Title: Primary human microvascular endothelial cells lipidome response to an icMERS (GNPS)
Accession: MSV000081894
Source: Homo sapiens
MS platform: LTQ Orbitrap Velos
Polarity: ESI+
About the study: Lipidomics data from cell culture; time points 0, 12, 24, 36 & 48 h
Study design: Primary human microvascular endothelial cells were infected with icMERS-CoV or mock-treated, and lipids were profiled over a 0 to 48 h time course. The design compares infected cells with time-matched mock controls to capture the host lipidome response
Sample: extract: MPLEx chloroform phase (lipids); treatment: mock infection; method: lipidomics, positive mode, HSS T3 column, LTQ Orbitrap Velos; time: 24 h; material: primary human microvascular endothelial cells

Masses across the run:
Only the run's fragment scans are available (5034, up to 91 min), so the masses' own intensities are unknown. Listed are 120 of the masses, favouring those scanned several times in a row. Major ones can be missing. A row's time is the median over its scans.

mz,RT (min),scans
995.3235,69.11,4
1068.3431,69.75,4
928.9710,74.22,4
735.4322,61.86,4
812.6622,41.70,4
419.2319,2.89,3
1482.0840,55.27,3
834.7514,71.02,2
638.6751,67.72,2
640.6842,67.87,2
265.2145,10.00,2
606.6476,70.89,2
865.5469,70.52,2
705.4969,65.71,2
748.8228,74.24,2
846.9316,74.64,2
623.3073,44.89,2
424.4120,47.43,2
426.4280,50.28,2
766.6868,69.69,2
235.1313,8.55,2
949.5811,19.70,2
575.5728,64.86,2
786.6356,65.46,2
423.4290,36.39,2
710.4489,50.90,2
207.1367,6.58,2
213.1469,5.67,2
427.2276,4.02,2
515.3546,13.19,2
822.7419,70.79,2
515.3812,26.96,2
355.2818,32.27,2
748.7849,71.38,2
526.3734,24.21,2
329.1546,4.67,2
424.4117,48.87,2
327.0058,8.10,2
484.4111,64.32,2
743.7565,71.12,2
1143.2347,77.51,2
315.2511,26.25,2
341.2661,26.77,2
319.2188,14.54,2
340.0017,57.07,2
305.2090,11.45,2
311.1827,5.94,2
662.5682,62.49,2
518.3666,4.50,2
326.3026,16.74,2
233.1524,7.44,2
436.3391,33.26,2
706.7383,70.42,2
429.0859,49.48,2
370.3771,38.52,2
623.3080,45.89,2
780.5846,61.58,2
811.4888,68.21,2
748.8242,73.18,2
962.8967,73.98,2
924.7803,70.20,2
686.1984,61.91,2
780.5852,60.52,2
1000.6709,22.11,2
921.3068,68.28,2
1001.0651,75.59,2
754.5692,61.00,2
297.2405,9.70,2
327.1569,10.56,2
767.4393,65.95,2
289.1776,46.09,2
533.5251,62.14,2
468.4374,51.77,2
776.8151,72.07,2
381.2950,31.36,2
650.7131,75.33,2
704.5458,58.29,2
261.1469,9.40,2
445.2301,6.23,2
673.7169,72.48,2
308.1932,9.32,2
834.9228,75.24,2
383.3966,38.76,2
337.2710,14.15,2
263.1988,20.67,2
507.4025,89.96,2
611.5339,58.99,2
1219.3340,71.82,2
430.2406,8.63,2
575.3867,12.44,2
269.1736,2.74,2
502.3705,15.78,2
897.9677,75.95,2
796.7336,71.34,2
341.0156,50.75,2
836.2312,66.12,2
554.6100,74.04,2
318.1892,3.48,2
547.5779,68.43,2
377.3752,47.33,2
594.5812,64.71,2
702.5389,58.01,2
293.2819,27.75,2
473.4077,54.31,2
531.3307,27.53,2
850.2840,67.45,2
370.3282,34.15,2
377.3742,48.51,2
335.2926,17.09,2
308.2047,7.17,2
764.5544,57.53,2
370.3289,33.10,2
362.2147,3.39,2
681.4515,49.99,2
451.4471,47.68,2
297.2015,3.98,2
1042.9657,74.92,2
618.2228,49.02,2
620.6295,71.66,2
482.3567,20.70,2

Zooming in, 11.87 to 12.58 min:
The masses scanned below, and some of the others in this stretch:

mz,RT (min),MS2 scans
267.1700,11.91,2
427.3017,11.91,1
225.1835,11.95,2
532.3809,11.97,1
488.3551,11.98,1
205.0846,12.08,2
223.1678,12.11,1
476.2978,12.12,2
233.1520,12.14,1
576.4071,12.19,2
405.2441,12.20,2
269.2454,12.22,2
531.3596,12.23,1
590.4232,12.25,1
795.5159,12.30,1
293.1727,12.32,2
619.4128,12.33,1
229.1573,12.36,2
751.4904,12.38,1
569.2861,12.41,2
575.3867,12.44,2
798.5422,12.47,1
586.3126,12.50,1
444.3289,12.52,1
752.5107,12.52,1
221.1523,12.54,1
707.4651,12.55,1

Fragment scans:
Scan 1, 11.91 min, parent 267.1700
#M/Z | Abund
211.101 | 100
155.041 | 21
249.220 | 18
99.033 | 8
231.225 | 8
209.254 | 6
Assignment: Ion formula C12H28O4P+; adduct and structure open. A better scan would help confirm this. Much of the strong signal is not assigned to this ion.

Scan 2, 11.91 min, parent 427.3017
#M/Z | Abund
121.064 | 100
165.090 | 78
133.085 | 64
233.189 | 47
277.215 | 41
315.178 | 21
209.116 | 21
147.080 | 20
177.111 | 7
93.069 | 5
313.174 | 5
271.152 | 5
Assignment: [M+H]+ of C24H42O6; best candidate, uncertain: CC(C)(C)CC(C)(C)c1ccc(OCCOCCOCCOCCOCCO)cc1.
Chance of each structure for C24H42O6 [M+H]+: 69% CC(C)(C)CC(C)(C)c1ccc(OCCOCCOCCOCCOCCO)cc1; 4% CCCCCC(C)(C)c1ccc(OCCOCCOCCOCCOCCO)cc1; 27% other
Peak formulas, by exact mass: 315.178 = C16H27O6+; 277.215 = C18H29O2+; 271.152 = C14H23O5+; 233.189 = C16H25O+; 209.116 = C12H17O3+; 165.090 = C10H13O2+; 147.080 = C10H11O+; 121.064 = C8H9O+; 93.069 = C7H9+

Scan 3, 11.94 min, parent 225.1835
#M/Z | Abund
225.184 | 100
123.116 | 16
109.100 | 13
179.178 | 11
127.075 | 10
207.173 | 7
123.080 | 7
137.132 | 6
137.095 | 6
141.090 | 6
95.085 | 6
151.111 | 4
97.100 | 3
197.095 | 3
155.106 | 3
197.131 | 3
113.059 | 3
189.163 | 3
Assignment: Ion formula C14H25O2+; adduct and structure open.
Peak formulas, by exact mass: 225.184 = C14H25O2+ precursor; 207.173 = C14H23O+; 189.163 = C14H21+; 179.178 = C13H23+; 155.106 = C9H15O2+; 151.111 = C10H15O+; 141.090 = C8H13O2+; 137.132 = C10H17+; 137.095 = C9H13O+; 127.075 = C7H11O2+; 123.116 = C9H15+; 123.080 = C8H11O+; 113.059 = C6H9O2+; 109.100 = C8H13+; 97.100 = C7H13+; 95.085 = C7H11+

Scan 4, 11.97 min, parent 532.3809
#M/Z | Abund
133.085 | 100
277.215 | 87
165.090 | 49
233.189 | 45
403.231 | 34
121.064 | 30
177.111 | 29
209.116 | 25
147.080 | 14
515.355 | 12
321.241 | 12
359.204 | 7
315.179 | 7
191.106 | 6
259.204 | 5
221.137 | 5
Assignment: Likely CC(C)(C)CC(C)(C)c1ccc(OCCOCCOCCOCCOCCOCCOCCO)cc1 (C28H50O8, [M+NH4]+).
Chance of each structure for C28H50O8 [M+NH4]+: 74% CC(C)(C)CC(C)(C)c1ccc(OCCOCCOCCOCCOCCOCCOCCO)cc1; 26% other
Peak formulas, by exact mass: 515.355 = C28H51O8+; 403.231 = C20H35O8+; 359.204 = C18H31O7+; 315.179 = C16H27O6+; 277.215 = C18H29O2+; 259.204 = C18H27O+; 233.189 = C16H25O+; 209.116 = C12H17O3+; 191.106 = C12H15O2+; 165.090 = C10H13O2+; 147.080 = C10H11O+; 121.064 = C8H9O+

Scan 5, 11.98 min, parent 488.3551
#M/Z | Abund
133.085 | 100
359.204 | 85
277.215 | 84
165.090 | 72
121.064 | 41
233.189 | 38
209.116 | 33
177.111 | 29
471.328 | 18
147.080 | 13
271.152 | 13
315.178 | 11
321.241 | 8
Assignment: Likely CC(C)(C)CC(C)(C)c1ccc(OCCOCCOCCOCCOCCOCCO)cc1 (C26H46O7, [M+NH4]+). Class: Benzene and substituted derivatives.
Chance of each structure for C26H46O7 [M+NH4]+: 73% CC(C)(C)CC(C)(C)c1ccc(OCCOCCOCCOCCOCCOCCO)cc1; 27% other
Peak formulas, by exact mass: 471.328 = C26H47O7+; 359.204 = C18H31O7+; 315.178 = C16H27O6+; 271.152 = C14H23O5+; 233.189 = C16H25O+; 209.116 = C12H17O3+; 165.090 = C10H13O2+; 147.080 = C10H11O+; 121.064 = C8H9O+

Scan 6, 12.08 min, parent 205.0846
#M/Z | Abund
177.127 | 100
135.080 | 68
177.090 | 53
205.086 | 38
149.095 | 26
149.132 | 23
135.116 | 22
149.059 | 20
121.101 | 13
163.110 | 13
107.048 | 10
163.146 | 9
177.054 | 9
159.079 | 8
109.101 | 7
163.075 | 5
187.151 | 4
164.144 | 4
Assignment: Tentative composition C12H13O3+.
Peak formulas, by exact mass: 205.086 = C12H13O3+ precursor; 177.090 = C11H13O2+; 177.054 = C10H9O3+; 163.075 = C10H11O2+; 159.079 = C11H11O+; 149.095 = C10H13O+; 149.059 = C9H9O2+; 135.080 = C9H11O+; 121.101 = C9H13+; 107.048 = C7H7O+

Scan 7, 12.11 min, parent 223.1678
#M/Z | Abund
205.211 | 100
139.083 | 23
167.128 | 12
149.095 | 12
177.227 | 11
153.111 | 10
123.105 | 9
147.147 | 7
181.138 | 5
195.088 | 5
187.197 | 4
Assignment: By mass alone: 149.095 C10H13O+.

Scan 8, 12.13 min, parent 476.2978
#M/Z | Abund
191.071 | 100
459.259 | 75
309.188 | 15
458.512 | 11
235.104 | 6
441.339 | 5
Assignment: Tentative composition C27H42NO6+.

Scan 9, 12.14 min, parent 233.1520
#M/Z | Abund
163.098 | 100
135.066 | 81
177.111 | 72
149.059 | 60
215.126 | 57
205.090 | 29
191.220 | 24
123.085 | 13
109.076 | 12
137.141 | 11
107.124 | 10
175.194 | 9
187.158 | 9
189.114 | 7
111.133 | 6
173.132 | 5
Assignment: Ion formula C15H21O2+; adduct and structure open. A better scan would help confirm this. Much of the strong signal is not assigned to this ion.

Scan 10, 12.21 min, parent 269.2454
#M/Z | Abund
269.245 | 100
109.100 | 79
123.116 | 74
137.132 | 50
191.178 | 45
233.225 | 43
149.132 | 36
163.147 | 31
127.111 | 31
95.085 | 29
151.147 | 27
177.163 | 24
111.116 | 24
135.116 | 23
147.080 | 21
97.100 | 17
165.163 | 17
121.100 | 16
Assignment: Ion formula C17H33O2+; adduct and structure open.
Peak formulas, by exact mass: 269.245 = C17H33O2+ precursor; 233.225 = C17H29+; 191.178 = C14H23+; 165.163 = C12H21+; 151.147 = C11H19+; 137.132 = C10H17+; 135.116 = C10H15+; 127.111 = C8H15O+; 123.116 = C9H15+; 121.100 = C9H13+; 111.116 = C8H15+; 109.100 = C8H13+; 97.100 = C7H13+; 95.085 = C7H11+

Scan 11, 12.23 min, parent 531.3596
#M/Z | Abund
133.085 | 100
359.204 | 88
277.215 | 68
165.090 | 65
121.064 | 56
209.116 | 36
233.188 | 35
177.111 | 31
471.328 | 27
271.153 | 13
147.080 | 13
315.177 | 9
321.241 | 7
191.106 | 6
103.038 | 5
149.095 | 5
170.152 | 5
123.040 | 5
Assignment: Tentative composition C27H51N2O8+.
Chance of each structure for C27H47NO8 [M+NH4]+: 20% CC(C)(C)CC(C)(C)c1ccc(OCCOCCOCCOCCOCCOCCOC(N)=O)cc1 (in silico); 80% other
Peak formulas, by exact mass: 471.328 = C26H47O7+; 359.204 = C18H31O7+; 321.241 = C20H33O3+; 315.177 = C16H27O6+; 277.215 = C18H29O2+; 271.153 = C14H23O5+; 233.188 = C16H25O+; 209.116 = C12H17O3+; 191.106 = C12H15O2+; 170.152 = C10H20NO+; 165.090 = C10H13O2+; 149.095 = C10H13O+; 147.080 = C10H11O+; 123.040 = C2H7N2O4+; 121.064 = C8H9O+; 103.038 = C4H7O3+

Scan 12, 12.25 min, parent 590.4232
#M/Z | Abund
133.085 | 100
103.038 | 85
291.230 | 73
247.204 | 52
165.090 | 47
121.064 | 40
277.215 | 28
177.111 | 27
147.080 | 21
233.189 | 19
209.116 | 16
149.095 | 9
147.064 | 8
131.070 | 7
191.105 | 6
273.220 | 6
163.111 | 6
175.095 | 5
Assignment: Tentatively CCCCCCCCCc1ccc(OCCOCCOCCOCCOCCOCCOCCOCCO)cc1 or a related isomer (C31H56O9, [M+NH4]+).
Chance of each structure for C31H56O9 [M+NH4]+: 16% CCCCCCCCCc1ccc(OCCOCCOCCOCCOCCOCCOCCOCCO)cc1; 6% CCCCCCC(C)(C)c1ccc(OCCOCCOCCOCCOCCOCCOCCOCCO)cc1; 4% CCC(C)CCC(CC)c1ccc(OCCOCCOCCOCCOCCOCCOCCOCCO)cc1; 4% CCCCC(CCCC)c1ccc(OCCOCCOCCOCCOCCOCCOCCOCCO)cc1; 3% CCCCCC(C)(CC)c1ccc(OCCOCCOCCOCCOCCOCCOCCOCCO)cc1; 67% other
Peak formulas, by exact mass: 291.230 = C19H31O2+; 277.215 = C18H29O2+; 273.220 = C19H29O+; 247.204 = C17H27O+; 233.189 = C16H25O+; 209.116 = C12H17O3+; 191.105 = C12H15O2+; 175.095 = C8H15O4+; 165.090 = C10H13O2+; 163.111 = C11H15O+; 149.095 = C10H13O+; 147.080 = C10H11O+; 147.064 = C6H11O4+; 131.070 = C6H11O3+; 121.064 = C8H9O+; 103.038 = C4H7O3+

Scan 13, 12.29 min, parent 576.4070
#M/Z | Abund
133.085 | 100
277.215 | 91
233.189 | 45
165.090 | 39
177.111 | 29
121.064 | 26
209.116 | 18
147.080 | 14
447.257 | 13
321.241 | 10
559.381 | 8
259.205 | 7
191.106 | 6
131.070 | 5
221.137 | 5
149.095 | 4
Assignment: [M+NH4]+ of C30H54O9; best candidate, uncertain: Anapoe-X-114, CC(C)(C)CC(C)(C)c1ccc(OCCOCCOCCOCCOCCOCCOCCOCCO)cc1.
Chance of each structure for C30H54O9 [M+NH4]+: 61% Anapoe-X-114, CC(C)(C)CC(C)(C)c1ccc(OCCOCCOCCOCCOCCOCCOCCOCCO)cc1; 39% other
Peak formulas, by exact mass: 559.381 = C30H55O9+; 447.257 = C22H39O9+; 277.215 = C18H29O2+; 259.205 = C18H27O+; 233.189 = C16H25O+; 221.137 = C10H21O5+; 209.116 = C12H17O3+; 191.106 = C12H15O2+; 177.111 = C8H17O4+; 165.090 = C10H13O2+; 149.095 = C10H13O+; 147.080 = C10H11O+; 133.085 = C6H13O3+; 131.070 = C6H11O3+; 121.064 = C8H9O+

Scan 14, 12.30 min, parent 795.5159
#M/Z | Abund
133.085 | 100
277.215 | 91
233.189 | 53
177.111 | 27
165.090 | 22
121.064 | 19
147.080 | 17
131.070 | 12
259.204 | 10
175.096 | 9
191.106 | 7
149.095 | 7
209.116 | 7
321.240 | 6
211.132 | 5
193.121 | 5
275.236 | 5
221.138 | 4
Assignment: By mass alone: 149.095 C10H13O+, 133.085 C6H13O3+, 131.070 C6H11O3+, 121.064 C8H9O+. Commonly read as 133.085 (polyethylene glycol unit), though other structures fit.

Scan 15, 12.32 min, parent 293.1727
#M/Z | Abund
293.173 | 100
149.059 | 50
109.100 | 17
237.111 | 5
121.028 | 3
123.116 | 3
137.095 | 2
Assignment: Ion formula C17H25O4+; adduct and structure open.
Peak formulas, by exact mass: 293.173 = C17H25O4+ precursor; 237.111 = C13H17O4+; 149.059 = C9H9O2+; 137.095 = C9H13O+; 123.116 = C9H15+; 121.028 = C7H5O2+; 109.100 = C8H13+

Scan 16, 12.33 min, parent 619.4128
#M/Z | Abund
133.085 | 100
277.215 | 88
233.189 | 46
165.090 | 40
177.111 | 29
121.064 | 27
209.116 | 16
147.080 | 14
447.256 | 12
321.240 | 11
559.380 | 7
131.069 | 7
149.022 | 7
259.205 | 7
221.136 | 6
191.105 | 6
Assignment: By mass alone: 133.085 C6H13O3+, 131.069 C6H11O3+, 121.064 C8H9O+. Commonly read as 133.085 (polyethylene glycol unit), though other structures fit. Tentative formulas, best first: C31H59N2O10+, score 0.19.

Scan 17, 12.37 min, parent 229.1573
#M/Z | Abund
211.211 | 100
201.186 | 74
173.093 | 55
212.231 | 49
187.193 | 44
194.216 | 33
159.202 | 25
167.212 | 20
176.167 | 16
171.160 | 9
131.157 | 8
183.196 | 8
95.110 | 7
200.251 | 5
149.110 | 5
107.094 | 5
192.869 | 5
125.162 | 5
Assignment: Ion formula C16H21O+; adduct and structure open. A better scan would help confirm this. Much of the strong signal is not assigned to this ion.

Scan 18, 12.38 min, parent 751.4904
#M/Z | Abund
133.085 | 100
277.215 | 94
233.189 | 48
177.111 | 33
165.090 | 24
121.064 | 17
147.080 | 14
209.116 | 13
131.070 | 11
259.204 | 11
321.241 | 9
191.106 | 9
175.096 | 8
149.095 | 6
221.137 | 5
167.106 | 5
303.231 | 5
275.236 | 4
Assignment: By mass alone: 149.095 C10H13O+, 133.085 C6H13O3+, 131.070 C6H11O3+, 121.064 C8H9O+. Commonly read as 133.085 (polyethylene glycol unit), though other structures fit. Tentative formulas, best first: C37H71N2O13+, score 0.25.

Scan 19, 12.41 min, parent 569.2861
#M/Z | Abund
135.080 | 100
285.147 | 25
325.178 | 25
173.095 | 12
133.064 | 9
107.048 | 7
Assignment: Tentatively CC(C)(c1ccc(O)cc1)c1ccc(OCC(O)COc2ccc(C(C)(C)c3ccc(OCC4CO4)cc3)cc2)cc1 or a related isomer (C36H40O6, [M+H]+). Class: Benzene and substituted derivatives.
Peak formulas, by exact mass: 325.178 = C21H25O3+; 285.147 = C18H21O3+; 173.095 = C12H13O+; 135.080 = C9H11O+; 133.064 = C9H9O+; 107.048 = C7H7O+

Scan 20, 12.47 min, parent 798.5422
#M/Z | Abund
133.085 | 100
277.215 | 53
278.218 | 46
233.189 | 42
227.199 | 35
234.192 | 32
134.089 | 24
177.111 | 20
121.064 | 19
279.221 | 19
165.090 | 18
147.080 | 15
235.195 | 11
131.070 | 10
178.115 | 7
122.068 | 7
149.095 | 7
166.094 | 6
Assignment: Tentative composition C40H78NO14+. What was isolated is the M+2 isotope of that ion.

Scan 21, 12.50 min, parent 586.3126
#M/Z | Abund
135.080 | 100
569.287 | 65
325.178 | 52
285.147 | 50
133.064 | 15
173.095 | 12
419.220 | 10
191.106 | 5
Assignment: Tentatively CC(C)(c1ccc(O)cc1)c1ccc(OCC(O)COc2ccc(C(C)(C)c3ccc(OCC4CO4)cc3)cc2)cc1 or a related isomer (C36H40O6, [M+NH4]+).
Chance of each structure for C36H40O6 [M+NH4]+: 39% CC(C)(c1ccc(O)cc1)c1ccc(OCC(O)COc2ccc(C(C)(C)c3ccc(OCC4CO4)cc3)cc2)cc1; 32% CC1(C)c2ccc(cc2)OCC(O)COc2ccc(cc2)C(C)(C)c2ccc(cc2)OCC(O)COc2ccc1cc2; 29% other
Peak formulas, by exact mass: 569.287 = C36H41O6+; 419.220 = C27H31O4+; 325.178 = C21H25O3+; 285.147 = C18H21O3+; 191.106 = C12H15O2+; 173.095 = C12H13O+; 135.080 = C9H11O+; 133.064 = C9H9O+

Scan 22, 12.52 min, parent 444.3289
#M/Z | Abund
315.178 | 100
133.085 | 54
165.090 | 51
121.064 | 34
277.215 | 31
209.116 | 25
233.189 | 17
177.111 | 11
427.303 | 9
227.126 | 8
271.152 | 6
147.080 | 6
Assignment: Ion formula C24H46NO6+; adduct and structure open. Class: Benzene and substituted derivatives.
Peak formulas, by exact mass: 427.303 = C24H43O6+; 315.178 = C16H27O6+; 271.152 = C14H23O5+; 233.189 = C16H25O+; 227.126 = C12H19O4+; 209.116 = C12H17O3+; 165.090 = C10H13O2+; 147.080 = C10H11O+; 121.064 = C8H9O+

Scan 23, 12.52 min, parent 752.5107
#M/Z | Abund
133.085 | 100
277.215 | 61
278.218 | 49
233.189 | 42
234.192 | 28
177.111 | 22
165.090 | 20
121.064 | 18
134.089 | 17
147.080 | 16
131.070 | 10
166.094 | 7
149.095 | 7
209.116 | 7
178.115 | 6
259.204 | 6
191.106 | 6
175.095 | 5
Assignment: Tentatively CCCCCCCCc1ccc(OCCOCCOCCOCCOCCOCCOCCOCCOCCOCCOCCOCCO)cc1 or a related isomer (C38H70O13, [M+NH4]+).
Chance of each structure for C38H70O13 [M+NH4]+: 12% CCCCCCCCc1ccc(OCCOCCOCCOCCOCCOCCOCCOCCOCCOCCOCCOCCO)cc1; 12% CC(C)(C)CC(C)(C)c1ccc(OCCOCCOCCOCCOCCOCCOCCOCCOCCOCCOCCOCCO)cc1; 76% other
Peak formulas, by exact mass: 277.215 = C18H29O2+; 259.204 = C18H27O+; 233.189 = C16H25O+; 209.116 = C12H17O3+; 191.106 = C12H15O2+; 177.111 = C8H17O4+; 175.095 = C8H15O4+; 165.090 = C10H13O2+; 149.095 = C10H13O+; 147.080 = C10H11O+; 133.085 = C6H13O3+; 131.070 = C6H11O3+; 121.064 = C8H9O+

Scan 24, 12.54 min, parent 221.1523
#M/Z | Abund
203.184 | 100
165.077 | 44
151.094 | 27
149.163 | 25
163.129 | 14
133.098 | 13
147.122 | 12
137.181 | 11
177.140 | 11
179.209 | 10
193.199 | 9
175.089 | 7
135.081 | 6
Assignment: Ion formula C14H21O2+; adduct and structure open. A better scan would help confirm this. Much of the strong signal is not assigned to this ion.

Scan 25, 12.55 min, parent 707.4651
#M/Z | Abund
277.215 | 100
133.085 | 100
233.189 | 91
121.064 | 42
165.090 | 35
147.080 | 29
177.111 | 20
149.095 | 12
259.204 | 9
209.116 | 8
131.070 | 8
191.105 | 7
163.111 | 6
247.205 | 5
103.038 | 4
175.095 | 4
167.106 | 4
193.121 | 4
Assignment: By mass alone: 163.111 C11H15O+, 149.095 C10H13O+, 133.085 C6H13O3+, 131.070 C6H11O3+, 121.064 C8H9O+. Commonly read as 133.085 (polyethylene glycol unit), though other structures fit. Tentative formulas, best first: C40H67O10+, score 0.15; C35H67N2O12+, score 0.12.

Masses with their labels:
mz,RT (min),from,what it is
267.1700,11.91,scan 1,probably C12H28O4P+ (the spectrum may be mixed)
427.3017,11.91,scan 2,"tentatively CC(C)(C)CC(C)(C)c1ccc(OCCOCCOCCOCCOCCO)cc1, C24H42O6 [M+H]+, usually a lab contaminant"
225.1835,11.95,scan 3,C14H25O2+
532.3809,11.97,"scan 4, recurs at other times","likely CC(C)(C)CC(C)(C)c1ccc(OCCOCCOCCOCCOCCOCCOCCO)cc1, C28H50O8 [M+NH4]+, usually a lab contaminant (perhaps background, or a peak's tail)"
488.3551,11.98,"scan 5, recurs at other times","likely CC(C)(C)CC(C)(C)c1ccc(OCCOCCOCCOCCOCCOCCO)cc1, C26H46O7 [M+NH4]+, usually a lab contaminant (perhaps background, or a peak's tail)"
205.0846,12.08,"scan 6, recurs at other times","tentatively C12H13O3+ (perhaps background, or a peak's tail)"
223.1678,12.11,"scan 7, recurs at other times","unlabelled (perhaps background, or a peak's tail)"
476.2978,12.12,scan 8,tentatively C27H42NO6+
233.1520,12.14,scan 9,probably C15H21O2+ (the spectrum may be mixed)
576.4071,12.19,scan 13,"tentatively Anapoe-X-114, C30H54O9 [M+NH4]+, usually a lab contaminant"
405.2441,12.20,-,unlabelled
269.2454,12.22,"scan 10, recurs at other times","C17H33O2+ (perhaps background, or a peak's tail)"
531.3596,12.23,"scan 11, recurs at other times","tentatively C27H51N2O8+ (perhaps background, or a peak's tail)"
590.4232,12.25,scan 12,"tentatively CCCCCCCCCc1ccc(OCCOCCOCCOCCOCCOCCOCCOCCO)cc1 or an isomer, C31H56O9 [M+NH4]+, usually a lab contaminant"
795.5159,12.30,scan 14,unlabelled
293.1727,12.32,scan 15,C17H25O4+
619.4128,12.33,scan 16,unlabelled
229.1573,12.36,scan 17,probably C16H21O+ (the spectrum may be mixed)
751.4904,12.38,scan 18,unlabelled
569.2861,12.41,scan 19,"tentatively CC(C)(c1ccc(O)cc1)c1ccc(OCC(O)COc2ccc(C(C)(C)c3ccc(OCC4CO4)cc3)cc2)cc1 or an isomer, C36H40O6 [M+H]+, usually a lab contaminant"
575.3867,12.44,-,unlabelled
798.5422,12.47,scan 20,perhaps an isotope peak of C40H78NO14+
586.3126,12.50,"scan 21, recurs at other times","tentatively CC(C)(c1ccc(O)cc1)c1ccc(OCC(O)COc2ccc(C(C)(C)c3ccc(OCC4CO4)cc3)cc2)cc1 or an isomer, C36H40O6 [M+NH4]+, usually a lab contaminant (perhaps background, or a peak's tail)"
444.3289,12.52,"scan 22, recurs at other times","C24H46NO6+ (perhaps background, or a peak's tail)"
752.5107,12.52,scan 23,"tentatively CCCCCCCCc1ccc(OCCOCCOCCOCCOCCOCCOCCOCCOCCOCCOCCOCCO)cc1 or an isomer, C38H70O13 [M+NH4]+, usually a lab contaminant"
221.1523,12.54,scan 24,probably C14H21O2+ (the spectrum may be mixed)
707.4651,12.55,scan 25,unlabelled